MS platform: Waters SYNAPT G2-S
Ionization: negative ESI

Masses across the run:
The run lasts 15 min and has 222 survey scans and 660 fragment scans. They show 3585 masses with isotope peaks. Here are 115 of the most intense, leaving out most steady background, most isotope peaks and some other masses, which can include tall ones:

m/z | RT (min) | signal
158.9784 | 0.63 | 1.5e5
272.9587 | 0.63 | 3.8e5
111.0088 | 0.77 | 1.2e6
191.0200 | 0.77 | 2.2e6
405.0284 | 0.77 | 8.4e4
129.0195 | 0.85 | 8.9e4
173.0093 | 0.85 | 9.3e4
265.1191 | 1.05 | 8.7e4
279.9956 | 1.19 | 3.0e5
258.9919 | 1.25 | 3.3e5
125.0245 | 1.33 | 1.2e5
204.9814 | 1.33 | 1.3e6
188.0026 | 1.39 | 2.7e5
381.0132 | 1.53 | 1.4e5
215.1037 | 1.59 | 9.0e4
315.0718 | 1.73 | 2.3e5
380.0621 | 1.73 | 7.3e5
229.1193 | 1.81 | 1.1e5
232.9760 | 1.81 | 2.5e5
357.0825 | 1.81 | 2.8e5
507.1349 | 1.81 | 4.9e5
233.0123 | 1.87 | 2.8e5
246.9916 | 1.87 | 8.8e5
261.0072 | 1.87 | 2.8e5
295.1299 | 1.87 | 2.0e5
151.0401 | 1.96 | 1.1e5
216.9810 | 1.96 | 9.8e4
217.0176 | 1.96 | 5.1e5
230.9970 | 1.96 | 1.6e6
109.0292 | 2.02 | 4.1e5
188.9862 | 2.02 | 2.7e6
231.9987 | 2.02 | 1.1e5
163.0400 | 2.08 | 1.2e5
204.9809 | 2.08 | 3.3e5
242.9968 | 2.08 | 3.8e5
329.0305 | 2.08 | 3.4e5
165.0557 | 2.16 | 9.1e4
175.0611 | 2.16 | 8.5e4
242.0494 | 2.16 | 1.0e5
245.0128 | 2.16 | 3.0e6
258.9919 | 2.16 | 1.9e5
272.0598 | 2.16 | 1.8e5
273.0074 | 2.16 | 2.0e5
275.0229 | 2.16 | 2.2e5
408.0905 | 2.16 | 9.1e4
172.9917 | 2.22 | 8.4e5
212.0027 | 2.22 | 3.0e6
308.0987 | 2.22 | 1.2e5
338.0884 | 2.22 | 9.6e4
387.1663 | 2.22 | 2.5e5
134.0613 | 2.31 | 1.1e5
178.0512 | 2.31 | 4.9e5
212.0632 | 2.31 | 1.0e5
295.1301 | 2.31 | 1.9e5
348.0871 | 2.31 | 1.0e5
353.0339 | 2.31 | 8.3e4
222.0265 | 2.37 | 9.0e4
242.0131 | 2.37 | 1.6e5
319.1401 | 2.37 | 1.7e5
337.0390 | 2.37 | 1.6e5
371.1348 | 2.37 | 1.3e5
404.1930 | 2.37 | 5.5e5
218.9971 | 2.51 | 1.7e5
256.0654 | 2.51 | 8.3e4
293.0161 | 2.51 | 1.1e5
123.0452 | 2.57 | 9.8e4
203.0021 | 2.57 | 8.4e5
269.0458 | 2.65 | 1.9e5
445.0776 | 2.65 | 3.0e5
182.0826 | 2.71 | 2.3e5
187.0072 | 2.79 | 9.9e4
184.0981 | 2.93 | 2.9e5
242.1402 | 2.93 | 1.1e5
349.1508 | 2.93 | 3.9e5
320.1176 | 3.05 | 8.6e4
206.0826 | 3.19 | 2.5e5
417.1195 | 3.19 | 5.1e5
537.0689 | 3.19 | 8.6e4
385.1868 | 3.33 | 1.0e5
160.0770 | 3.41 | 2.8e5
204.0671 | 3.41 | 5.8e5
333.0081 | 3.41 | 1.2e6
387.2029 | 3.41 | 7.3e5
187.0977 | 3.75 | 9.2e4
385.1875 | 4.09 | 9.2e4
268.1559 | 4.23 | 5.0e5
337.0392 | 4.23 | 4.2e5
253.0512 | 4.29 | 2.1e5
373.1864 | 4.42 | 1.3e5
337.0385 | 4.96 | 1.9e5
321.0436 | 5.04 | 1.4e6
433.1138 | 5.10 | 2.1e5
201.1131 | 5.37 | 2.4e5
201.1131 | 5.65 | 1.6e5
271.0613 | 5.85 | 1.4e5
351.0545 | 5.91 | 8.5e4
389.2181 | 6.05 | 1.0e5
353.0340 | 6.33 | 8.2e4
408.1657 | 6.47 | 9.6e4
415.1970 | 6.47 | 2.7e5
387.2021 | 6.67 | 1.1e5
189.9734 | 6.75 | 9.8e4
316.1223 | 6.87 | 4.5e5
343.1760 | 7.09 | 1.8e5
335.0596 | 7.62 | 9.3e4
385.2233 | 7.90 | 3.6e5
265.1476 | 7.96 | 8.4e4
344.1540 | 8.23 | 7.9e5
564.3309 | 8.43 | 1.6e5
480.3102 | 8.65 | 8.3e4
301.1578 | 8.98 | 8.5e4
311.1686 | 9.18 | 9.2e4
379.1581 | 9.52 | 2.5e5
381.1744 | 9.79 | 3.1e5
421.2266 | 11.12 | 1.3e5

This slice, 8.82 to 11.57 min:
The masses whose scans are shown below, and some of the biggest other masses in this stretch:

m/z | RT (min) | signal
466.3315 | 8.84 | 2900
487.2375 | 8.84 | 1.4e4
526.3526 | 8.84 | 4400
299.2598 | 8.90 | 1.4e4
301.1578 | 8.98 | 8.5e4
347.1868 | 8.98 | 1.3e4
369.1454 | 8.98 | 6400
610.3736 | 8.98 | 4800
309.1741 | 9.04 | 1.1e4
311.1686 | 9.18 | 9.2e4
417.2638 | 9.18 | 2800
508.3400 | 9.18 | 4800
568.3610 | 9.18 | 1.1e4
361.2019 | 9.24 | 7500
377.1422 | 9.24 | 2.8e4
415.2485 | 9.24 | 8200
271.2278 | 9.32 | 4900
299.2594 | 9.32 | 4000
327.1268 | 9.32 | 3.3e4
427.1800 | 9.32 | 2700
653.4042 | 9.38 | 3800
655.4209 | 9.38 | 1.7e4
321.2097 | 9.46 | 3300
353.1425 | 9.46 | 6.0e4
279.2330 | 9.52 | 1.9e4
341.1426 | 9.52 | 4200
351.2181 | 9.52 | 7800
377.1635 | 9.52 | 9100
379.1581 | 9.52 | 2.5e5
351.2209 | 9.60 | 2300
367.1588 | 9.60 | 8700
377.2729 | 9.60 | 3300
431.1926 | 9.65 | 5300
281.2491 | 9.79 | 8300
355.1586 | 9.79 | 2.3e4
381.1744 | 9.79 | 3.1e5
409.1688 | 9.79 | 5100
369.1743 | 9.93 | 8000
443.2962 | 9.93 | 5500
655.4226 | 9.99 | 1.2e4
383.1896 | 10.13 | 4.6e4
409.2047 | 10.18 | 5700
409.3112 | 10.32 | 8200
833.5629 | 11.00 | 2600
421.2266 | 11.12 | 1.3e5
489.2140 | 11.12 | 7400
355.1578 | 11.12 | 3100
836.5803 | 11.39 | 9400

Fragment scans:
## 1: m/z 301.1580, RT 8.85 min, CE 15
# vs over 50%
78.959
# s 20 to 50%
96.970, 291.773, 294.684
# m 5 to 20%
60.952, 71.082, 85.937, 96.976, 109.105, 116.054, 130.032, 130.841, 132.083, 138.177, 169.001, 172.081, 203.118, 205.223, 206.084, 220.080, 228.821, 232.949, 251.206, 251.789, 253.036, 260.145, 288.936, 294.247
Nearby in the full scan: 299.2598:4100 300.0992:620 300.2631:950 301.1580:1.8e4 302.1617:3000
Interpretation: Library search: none. Tentative formulas, best first: C15H26O4P-, score 0.14.

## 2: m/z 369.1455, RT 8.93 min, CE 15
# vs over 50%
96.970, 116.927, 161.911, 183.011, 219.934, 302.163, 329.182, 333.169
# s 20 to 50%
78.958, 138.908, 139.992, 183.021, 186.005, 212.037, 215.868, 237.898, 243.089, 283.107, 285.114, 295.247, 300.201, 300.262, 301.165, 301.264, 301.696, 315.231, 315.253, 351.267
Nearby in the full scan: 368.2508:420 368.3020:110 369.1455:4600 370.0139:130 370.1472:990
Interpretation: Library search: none. No formula scored well. Neutral losses: HCl to 333.169.

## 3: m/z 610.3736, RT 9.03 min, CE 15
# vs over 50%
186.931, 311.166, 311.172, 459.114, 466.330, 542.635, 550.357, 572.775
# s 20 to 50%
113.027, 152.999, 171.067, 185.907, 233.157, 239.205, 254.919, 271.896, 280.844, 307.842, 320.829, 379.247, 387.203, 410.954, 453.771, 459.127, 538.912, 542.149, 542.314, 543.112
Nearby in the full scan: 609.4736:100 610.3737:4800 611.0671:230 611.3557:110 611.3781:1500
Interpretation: Best ion formula, uncertain: C29H57NO10P-. Much of the strong signal is not assigned to this ion.

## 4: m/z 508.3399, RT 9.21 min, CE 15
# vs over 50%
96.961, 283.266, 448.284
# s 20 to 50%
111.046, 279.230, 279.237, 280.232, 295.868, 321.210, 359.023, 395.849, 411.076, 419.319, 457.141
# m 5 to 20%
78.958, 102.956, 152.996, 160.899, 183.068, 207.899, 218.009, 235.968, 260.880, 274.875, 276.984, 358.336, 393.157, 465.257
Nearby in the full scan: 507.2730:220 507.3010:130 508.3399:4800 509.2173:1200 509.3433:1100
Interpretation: The ion is C25H51NO7P-. A better scan would help confirm this. Much of the strong signal is not assigned to this ion.

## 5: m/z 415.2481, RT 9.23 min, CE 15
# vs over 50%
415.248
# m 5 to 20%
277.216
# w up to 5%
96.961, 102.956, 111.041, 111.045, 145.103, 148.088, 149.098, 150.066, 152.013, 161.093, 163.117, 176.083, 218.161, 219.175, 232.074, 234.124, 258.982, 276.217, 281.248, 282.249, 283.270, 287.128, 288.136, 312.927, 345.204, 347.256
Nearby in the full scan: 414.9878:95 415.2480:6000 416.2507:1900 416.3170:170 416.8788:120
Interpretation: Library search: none. No formula scored well.

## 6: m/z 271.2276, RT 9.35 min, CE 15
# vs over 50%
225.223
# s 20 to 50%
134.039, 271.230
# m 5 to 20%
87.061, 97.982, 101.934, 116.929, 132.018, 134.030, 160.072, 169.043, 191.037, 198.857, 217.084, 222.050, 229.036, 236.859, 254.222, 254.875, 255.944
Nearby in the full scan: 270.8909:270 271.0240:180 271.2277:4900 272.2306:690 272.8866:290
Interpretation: Best ion formula, uncertain: C16H31O3-.
Peak assignments:
  m/z 271.230 C16H31O3- (precursor)
  m/z 225.223 C15H29O- (loss of CH2O2)

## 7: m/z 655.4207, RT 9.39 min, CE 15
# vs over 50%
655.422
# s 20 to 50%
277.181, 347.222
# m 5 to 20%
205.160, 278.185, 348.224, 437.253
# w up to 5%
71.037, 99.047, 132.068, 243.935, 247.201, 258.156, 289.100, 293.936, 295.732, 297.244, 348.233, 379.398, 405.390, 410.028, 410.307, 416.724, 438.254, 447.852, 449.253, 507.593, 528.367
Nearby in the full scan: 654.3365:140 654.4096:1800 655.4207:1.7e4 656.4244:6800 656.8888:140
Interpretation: Best ion formula, uncertain: C39H59O8-.
Structure candidates for C39H60O8 [M-H]-, most likely first:
  CC(C)(C)c1cc(CCC(=O)OCC(CO)(CO)COC(=O)CCc2cc(C(C)(C)C)c(O)c(C(C)(C)C)c2)cc(C(C)(C)C)c1O, p=0.44
  CC(C)(C)c1cc(CCC(=O)OCC(C)(COC(=O)CCc2cc(C(C)(C)C)c(O)c(C(C)(C)C)c2)C(O)O)cc(C(C)(C)C)c1O, p=0.03
  none of these, p=0.53
Peak assignments:
  m/z 655.422 C39H59O8- (precursor)
  m/z 449.253 C25H37O7-
  m/z 437.253 C24H37O7-
  m/z 379.398 C26H51O-
  m/z 347.222 C21H31O4-
  m/z 297.244 C18H33O3-
  m/z 289.100 C23H13-
  m/z 277.181 C17H25O3-
  m/z 205.160 C14H21O-

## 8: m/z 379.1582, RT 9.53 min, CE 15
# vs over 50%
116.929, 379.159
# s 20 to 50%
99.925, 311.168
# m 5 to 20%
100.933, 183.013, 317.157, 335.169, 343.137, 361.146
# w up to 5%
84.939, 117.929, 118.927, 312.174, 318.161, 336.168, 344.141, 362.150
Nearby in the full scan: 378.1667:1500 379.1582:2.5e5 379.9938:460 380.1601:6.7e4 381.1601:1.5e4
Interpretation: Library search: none. No formula scored well. Neutral losses: H2O to 361.146, 2 H2O to 343.137, CO2 to 335.169.

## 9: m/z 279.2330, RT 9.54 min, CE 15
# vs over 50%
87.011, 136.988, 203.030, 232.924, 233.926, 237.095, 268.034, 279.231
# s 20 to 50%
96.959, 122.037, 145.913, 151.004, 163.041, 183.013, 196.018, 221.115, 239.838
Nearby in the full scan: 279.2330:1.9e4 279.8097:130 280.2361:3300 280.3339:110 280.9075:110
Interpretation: Best ion formula, uncertain: C18H31O2-. A better scan would help confirm this. Much of the strong signal is not assigned to this ion.

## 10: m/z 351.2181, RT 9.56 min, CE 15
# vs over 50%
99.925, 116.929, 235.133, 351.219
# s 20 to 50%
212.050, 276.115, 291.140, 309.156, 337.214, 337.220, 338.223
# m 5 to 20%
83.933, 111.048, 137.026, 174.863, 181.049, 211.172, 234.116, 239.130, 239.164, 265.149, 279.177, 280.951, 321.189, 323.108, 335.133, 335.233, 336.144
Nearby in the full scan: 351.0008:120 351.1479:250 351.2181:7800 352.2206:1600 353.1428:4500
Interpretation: Best ion formula, uncertain: C20H31O5-. Much of the strong signal is not assigned to this ion.

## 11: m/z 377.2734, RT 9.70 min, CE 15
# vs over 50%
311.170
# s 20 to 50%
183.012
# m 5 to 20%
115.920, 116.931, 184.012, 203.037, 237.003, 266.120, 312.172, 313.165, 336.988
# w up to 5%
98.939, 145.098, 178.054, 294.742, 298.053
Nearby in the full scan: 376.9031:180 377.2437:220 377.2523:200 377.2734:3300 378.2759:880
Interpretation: Best ion formula, uncertain: C23H37O4-. This ion alone may not settle the call. Much of the strong signal is not assigned to this ion.

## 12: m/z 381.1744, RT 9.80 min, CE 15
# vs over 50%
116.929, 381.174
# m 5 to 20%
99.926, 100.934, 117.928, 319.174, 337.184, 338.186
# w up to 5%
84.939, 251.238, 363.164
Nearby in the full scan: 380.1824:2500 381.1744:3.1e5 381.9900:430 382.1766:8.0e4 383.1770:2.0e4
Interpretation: Likely chromium adduct ion: CrC18H33O5-.

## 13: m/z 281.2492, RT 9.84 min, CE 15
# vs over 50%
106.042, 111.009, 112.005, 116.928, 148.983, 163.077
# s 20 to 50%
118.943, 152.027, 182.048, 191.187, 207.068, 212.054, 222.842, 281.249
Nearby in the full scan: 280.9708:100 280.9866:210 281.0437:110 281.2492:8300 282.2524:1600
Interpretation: Best ion formula, uncertain: C18H33O2-. A better scan would help confirm this. Much of the strong signal is not assigned to this ion.

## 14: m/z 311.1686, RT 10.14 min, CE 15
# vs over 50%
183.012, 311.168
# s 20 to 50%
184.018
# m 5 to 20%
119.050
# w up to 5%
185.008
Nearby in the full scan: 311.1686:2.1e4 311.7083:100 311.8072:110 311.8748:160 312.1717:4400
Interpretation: Ion C17H27O3S-, likely [M-H]- of C17H28O3S; structure open. A better scan would help confirm this.
Structure candidates for C17H28O3S [M-H]-, most likely first:
  4-undecan-3-ylbenzenesulfonic acid, CCCCCCCCC(CC)c1ccc(S(=O)(=O)O)cc1, p=0.05
  4-undecan-6-ylbenzenesulfonic acid, CCCCCC(CCCCC)c1ccc(S(=O)(=O)O)cc1, p=0.04
  C11-LAS, CCCCCCC(CCCC)c1ccc(S(=O)(=O)O)cc1, p=0.03
  4-undecan-4-ylbenzenesulfonic acid, CCCCCCCC(CCC)c1ccc(S(=O)(=O)O)cc1 (in silico), p=0.03
  none of these, p=0.85
Peak assignments:
  m/z 311.168 C17H27O3S- (precursor)
  m/z 183.012 C8H7O3S- (loss of C9H20)
  m/z 119.050 C8H7O- (loss of C9H20O2S)

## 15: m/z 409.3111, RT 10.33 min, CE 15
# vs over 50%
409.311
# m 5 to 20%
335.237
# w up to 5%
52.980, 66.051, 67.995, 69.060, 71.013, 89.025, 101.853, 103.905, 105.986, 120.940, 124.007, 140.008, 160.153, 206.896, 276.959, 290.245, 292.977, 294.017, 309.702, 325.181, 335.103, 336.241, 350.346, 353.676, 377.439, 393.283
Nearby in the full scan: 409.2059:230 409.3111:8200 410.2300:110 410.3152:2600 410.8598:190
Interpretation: Best ion formula, uncertain: C28H41O2-. A better scan would help confirm this.

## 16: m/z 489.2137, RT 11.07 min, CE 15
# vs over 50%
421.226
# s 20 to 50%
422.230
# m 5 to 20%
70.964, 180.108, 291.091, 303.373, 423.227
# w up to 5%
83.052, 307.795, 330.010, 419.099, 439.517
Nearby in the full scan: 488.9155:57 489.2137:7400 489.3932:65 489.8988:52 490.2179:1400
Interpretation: [M-H+HCOONa]- of C20H38O7S; best candidate, uncertain: Docusate, CCCCC(CC)COC(=O)CC(C(=O)OCC(CC)CCCC)S(=O)(=O)O. This ion alone may not settle the call.

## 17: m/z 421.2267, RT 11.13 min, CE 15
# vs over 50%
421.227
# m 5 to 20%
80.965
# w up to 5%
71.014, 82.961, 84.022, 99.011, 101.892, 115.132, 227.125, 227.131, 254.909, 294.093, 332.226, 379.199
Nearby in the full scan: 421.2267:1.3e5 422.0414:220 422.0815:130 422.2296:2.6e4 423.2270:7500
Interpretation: Elutes with scan 16, and together they fit one molecule, C20H38O7S, as [M-H+HCOONa]- there and [M-H]- here. [M-H]- of C20H38O7S; best candidate, uncertain: Docusate, CCCCC(CC)COC(=O)CC(C(=O)OCC(CC)CCCC)S(=O)(=O)O.
Structure candidates for C20H38O7S [M-H]-, most likely first:
  Docusate, CCCCC(CC)COC(=O)CC(C(=O)OCC(CC)CCCC)S(=O)(=O)O, p=0.57
  1,4-dioctoxy-1,4-dioxobutane-2-sulfonic acid, CCCCCCCCOC(=O)CC(C(=O)OCCCCCCCC)S(=O)(=O)O, p=0.05
  none of these, p=0.38
Peak assignments:
  m/z 421.227 C20H37O7S- (precursor)
  m/z 227.131 C12H19O4- (loss of C8H18O3S)
  m/z 80.965 HO3S-
  m/z 71.014 C3H3O2-

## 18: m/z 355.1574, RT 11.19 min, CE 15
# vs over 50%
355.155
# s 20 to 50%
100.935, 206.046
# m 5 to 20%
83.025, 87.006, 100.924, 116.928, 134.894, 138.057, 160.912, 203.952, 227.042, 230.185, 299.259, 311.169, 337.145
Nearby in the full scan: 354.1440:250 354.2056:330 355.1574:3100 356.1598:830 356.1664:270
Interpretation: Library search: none. No formula scored well. Neutral losses: H2O to 337.145, CO2 to 311.169.

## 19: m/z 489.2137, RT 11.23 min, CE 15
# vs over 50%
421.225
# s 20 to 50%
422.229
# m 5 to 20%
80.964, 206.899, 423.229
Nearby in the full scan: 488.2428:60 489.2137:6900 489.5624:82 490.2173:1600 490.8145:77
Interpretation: [M-H+HCOONa]- of C20H38O7S; best candidate, uncertain: Docusate, CCCCC(CC)COC(=O)CC(C(=O)OCC(CC)CCCC)S(=O)(=O)O. Likely class: Fatty Acyls. This ion alone may not settle the call.
Peak assignments:
  m/z 80.964 HO3S-

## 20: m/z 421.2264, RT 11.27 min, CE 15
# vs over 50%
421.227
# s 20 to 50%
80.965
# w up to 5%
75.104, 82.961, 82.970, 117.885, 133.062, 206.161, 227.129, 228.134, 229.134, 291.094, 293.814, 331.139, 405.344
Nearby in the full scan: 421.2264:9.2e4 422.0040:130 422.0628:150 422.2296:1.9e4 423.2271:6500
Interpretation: Comes out with scan 16, and together they fit one molecule, C20H38O7S, as [M-H+HCOONa]- there and [M-H]- here. [M-H]- of C20H38O7S; best candidate, uncertain: Docusate, CCCCC(CC)COC(=O)CC(C(=O)OCC(CC)CCCC)S(=O)(=O)O. Likely class: Fatty Acyls.
Structure candidates for C20H38O7S [M-H]-, most likely first:
  Docusate, CCCCC(CC)COC(=O)CC(C(=O)OCC(CC)CCCC)S(=O)(=O)O, p=0.57
  1,4-dioctoxy-1,4-dioxobutane-2-sulfonic acid, CCCCCCCCOC(=O)CC(C(=O)OCCCCCCCC)S(=O)(=O)O, p=0.07
  1,4-di(octan-2-yloxy)-1,4-dioxobutane-2-sulfonic acid, CCCCCCC(C)OC(=O)CC(C(=O)OC(C)CCCCCC)S(=O)(=O)O, p=0.05
  none of these, p=0.31
Peak assignments:
  m/z 421.227 C20H37O7S- (precursor)
  m/z 291.094 C12H19O6S- (loss of C8H18O)
  m/z 227.129 C12H19O4- (loss of C8H18O3S)
  m/z 80.965 HO3S-

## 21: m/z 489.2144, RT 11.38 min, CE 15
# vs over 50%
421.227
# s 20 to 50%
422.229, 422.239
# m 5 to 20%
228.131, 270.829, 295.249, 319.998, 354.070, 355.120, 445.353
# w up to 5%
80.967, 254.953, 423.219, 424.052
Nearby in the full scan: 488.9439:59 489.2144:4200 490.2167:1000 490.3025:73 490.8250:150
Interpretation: Best ion formula, uncertain: C21H38NaO9S-. This ion alone may not settle the call.
Peak assignments:
  m/z 355.120 C15H24NaO6S- (loss of C6H14O3)
  m/z 80.967 HO3S-

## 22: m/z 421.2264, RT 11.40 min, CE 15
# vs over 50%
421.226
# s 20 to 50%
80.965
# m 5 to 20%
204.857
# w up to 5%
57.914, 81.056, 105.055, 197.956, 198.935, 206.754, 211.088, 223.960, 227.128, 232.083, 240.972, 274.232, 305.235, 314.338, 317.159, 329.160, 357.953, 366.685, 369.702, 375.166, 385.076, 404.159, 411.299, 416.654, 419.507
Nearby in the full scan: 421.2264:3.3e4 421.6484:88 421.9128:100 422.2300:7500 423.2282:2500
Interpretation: This mass peaks at the same time as that of scan 16, and the two masses fit one molecule, C20H38O7S, as [M-H+HCOONa]- there and [M-H]- here. [M-H]- of C20H38O7S; best candidate, uncertain: Docusate, CCCCC(CC)COC(=O)CC(C(=O)OCC(CC)CCCC)S(=O)(=O)O.

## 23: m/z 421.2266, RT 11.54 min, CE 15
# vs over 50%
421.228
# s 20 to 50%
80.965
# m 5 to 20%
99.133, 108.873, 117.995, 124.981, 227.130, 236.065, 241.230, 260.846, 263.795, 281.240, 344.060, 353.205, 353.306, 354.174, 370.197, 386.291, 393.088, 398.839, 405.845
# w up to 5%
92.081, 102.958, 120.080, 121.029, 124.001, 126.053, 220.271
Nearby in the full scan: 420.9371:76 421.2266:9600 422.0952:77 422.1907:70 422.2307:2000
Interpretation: This mass peaks at the same time as that of scan 16, and the two masses fit one molecule, C20H38O7S, as [M-H+HCOONa]- there and [M-H]- here. [M-H]- of C20H38O7S; best candidate, uncertain: Docusate, CCCCC(CC)COC(=O)CC(C(=O)OCC(CC)CCCC)S(=O)(=O)O.

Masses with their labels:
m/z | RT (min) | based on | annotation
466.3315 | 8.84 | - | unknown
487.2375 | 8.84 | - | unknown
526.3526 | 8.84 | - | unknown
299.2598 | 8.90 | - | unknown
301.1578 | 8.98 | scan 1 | unknown
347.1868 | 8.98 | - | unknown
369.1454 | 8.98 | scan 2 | unknown
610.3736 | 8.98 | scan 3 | tentatively C29H57NO10P- (the spectrum may be mixed)
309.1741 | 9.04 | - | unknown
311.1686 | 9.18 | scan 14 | probably C17H28O3S [M-H]-
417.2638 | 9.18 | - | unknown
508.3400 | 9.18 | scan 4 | probably C25H51NO7P- (the spectrum may be mixed)
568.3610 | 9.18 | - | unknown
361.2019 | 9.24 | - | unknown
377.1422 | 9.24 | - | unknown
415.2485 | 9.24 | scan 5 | unknown
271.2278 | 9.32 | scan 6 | tentatively C16H31O3-
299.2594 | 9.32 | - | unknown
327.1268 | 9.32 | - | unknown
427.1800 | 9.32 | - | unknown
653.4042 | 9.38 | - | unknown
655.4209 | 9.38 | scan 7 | tentatively C39H59O8-
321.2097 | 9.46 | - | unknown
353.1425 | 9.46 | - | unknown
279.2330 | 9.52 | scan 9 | tentatively C18H31O2- (the spectrum may be mixed)
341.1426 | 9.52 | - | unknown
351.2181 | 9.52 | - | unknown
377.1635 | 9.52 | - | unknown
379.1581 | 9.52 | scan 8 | unknown
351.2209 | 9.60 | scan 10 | tentatively C20H31O5- (the spectrum may be mixed)
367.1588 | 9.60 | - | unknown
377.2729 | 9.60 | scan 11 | tentatively C23H37O4- (the spectrum may be mixed)
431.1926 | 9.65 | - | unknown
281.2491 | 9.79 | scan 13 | tentatively C18H33O2- (the spectrum may be mixed)
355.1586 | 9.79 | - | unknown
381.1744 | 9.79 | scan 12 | probably a chromium adduct ion
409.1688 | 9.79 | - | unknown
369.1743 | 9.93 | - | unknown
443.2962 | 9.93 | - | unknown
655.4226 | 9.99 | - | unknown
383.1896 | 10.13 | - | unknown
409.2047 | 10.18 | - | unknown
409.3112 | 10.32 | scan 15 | tentatively C28H41O2-
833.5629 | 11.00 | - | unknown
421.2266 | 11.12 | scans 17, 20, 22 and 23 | tentatively Docusate, C20H38O7S [M-H]-, usually a lab contaminant
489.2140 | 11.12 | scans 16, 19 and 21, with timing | probably [M-H+HCOONa]- of the molecule that gives 421.2266 (tentatively Docusate), usually a lab contaminant
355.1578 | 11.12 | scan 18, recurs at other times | unknown (perhaps background, or a peak's tail)
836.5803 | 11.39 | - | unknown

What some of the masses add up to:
- At 11.12 min, 2 masses probably come from one molecule, tentatively Docusate (C20H38O7S), usually a lab contaminant: 421.2266 [M-H]- and 489.2140 [M-H+HCOONa]-.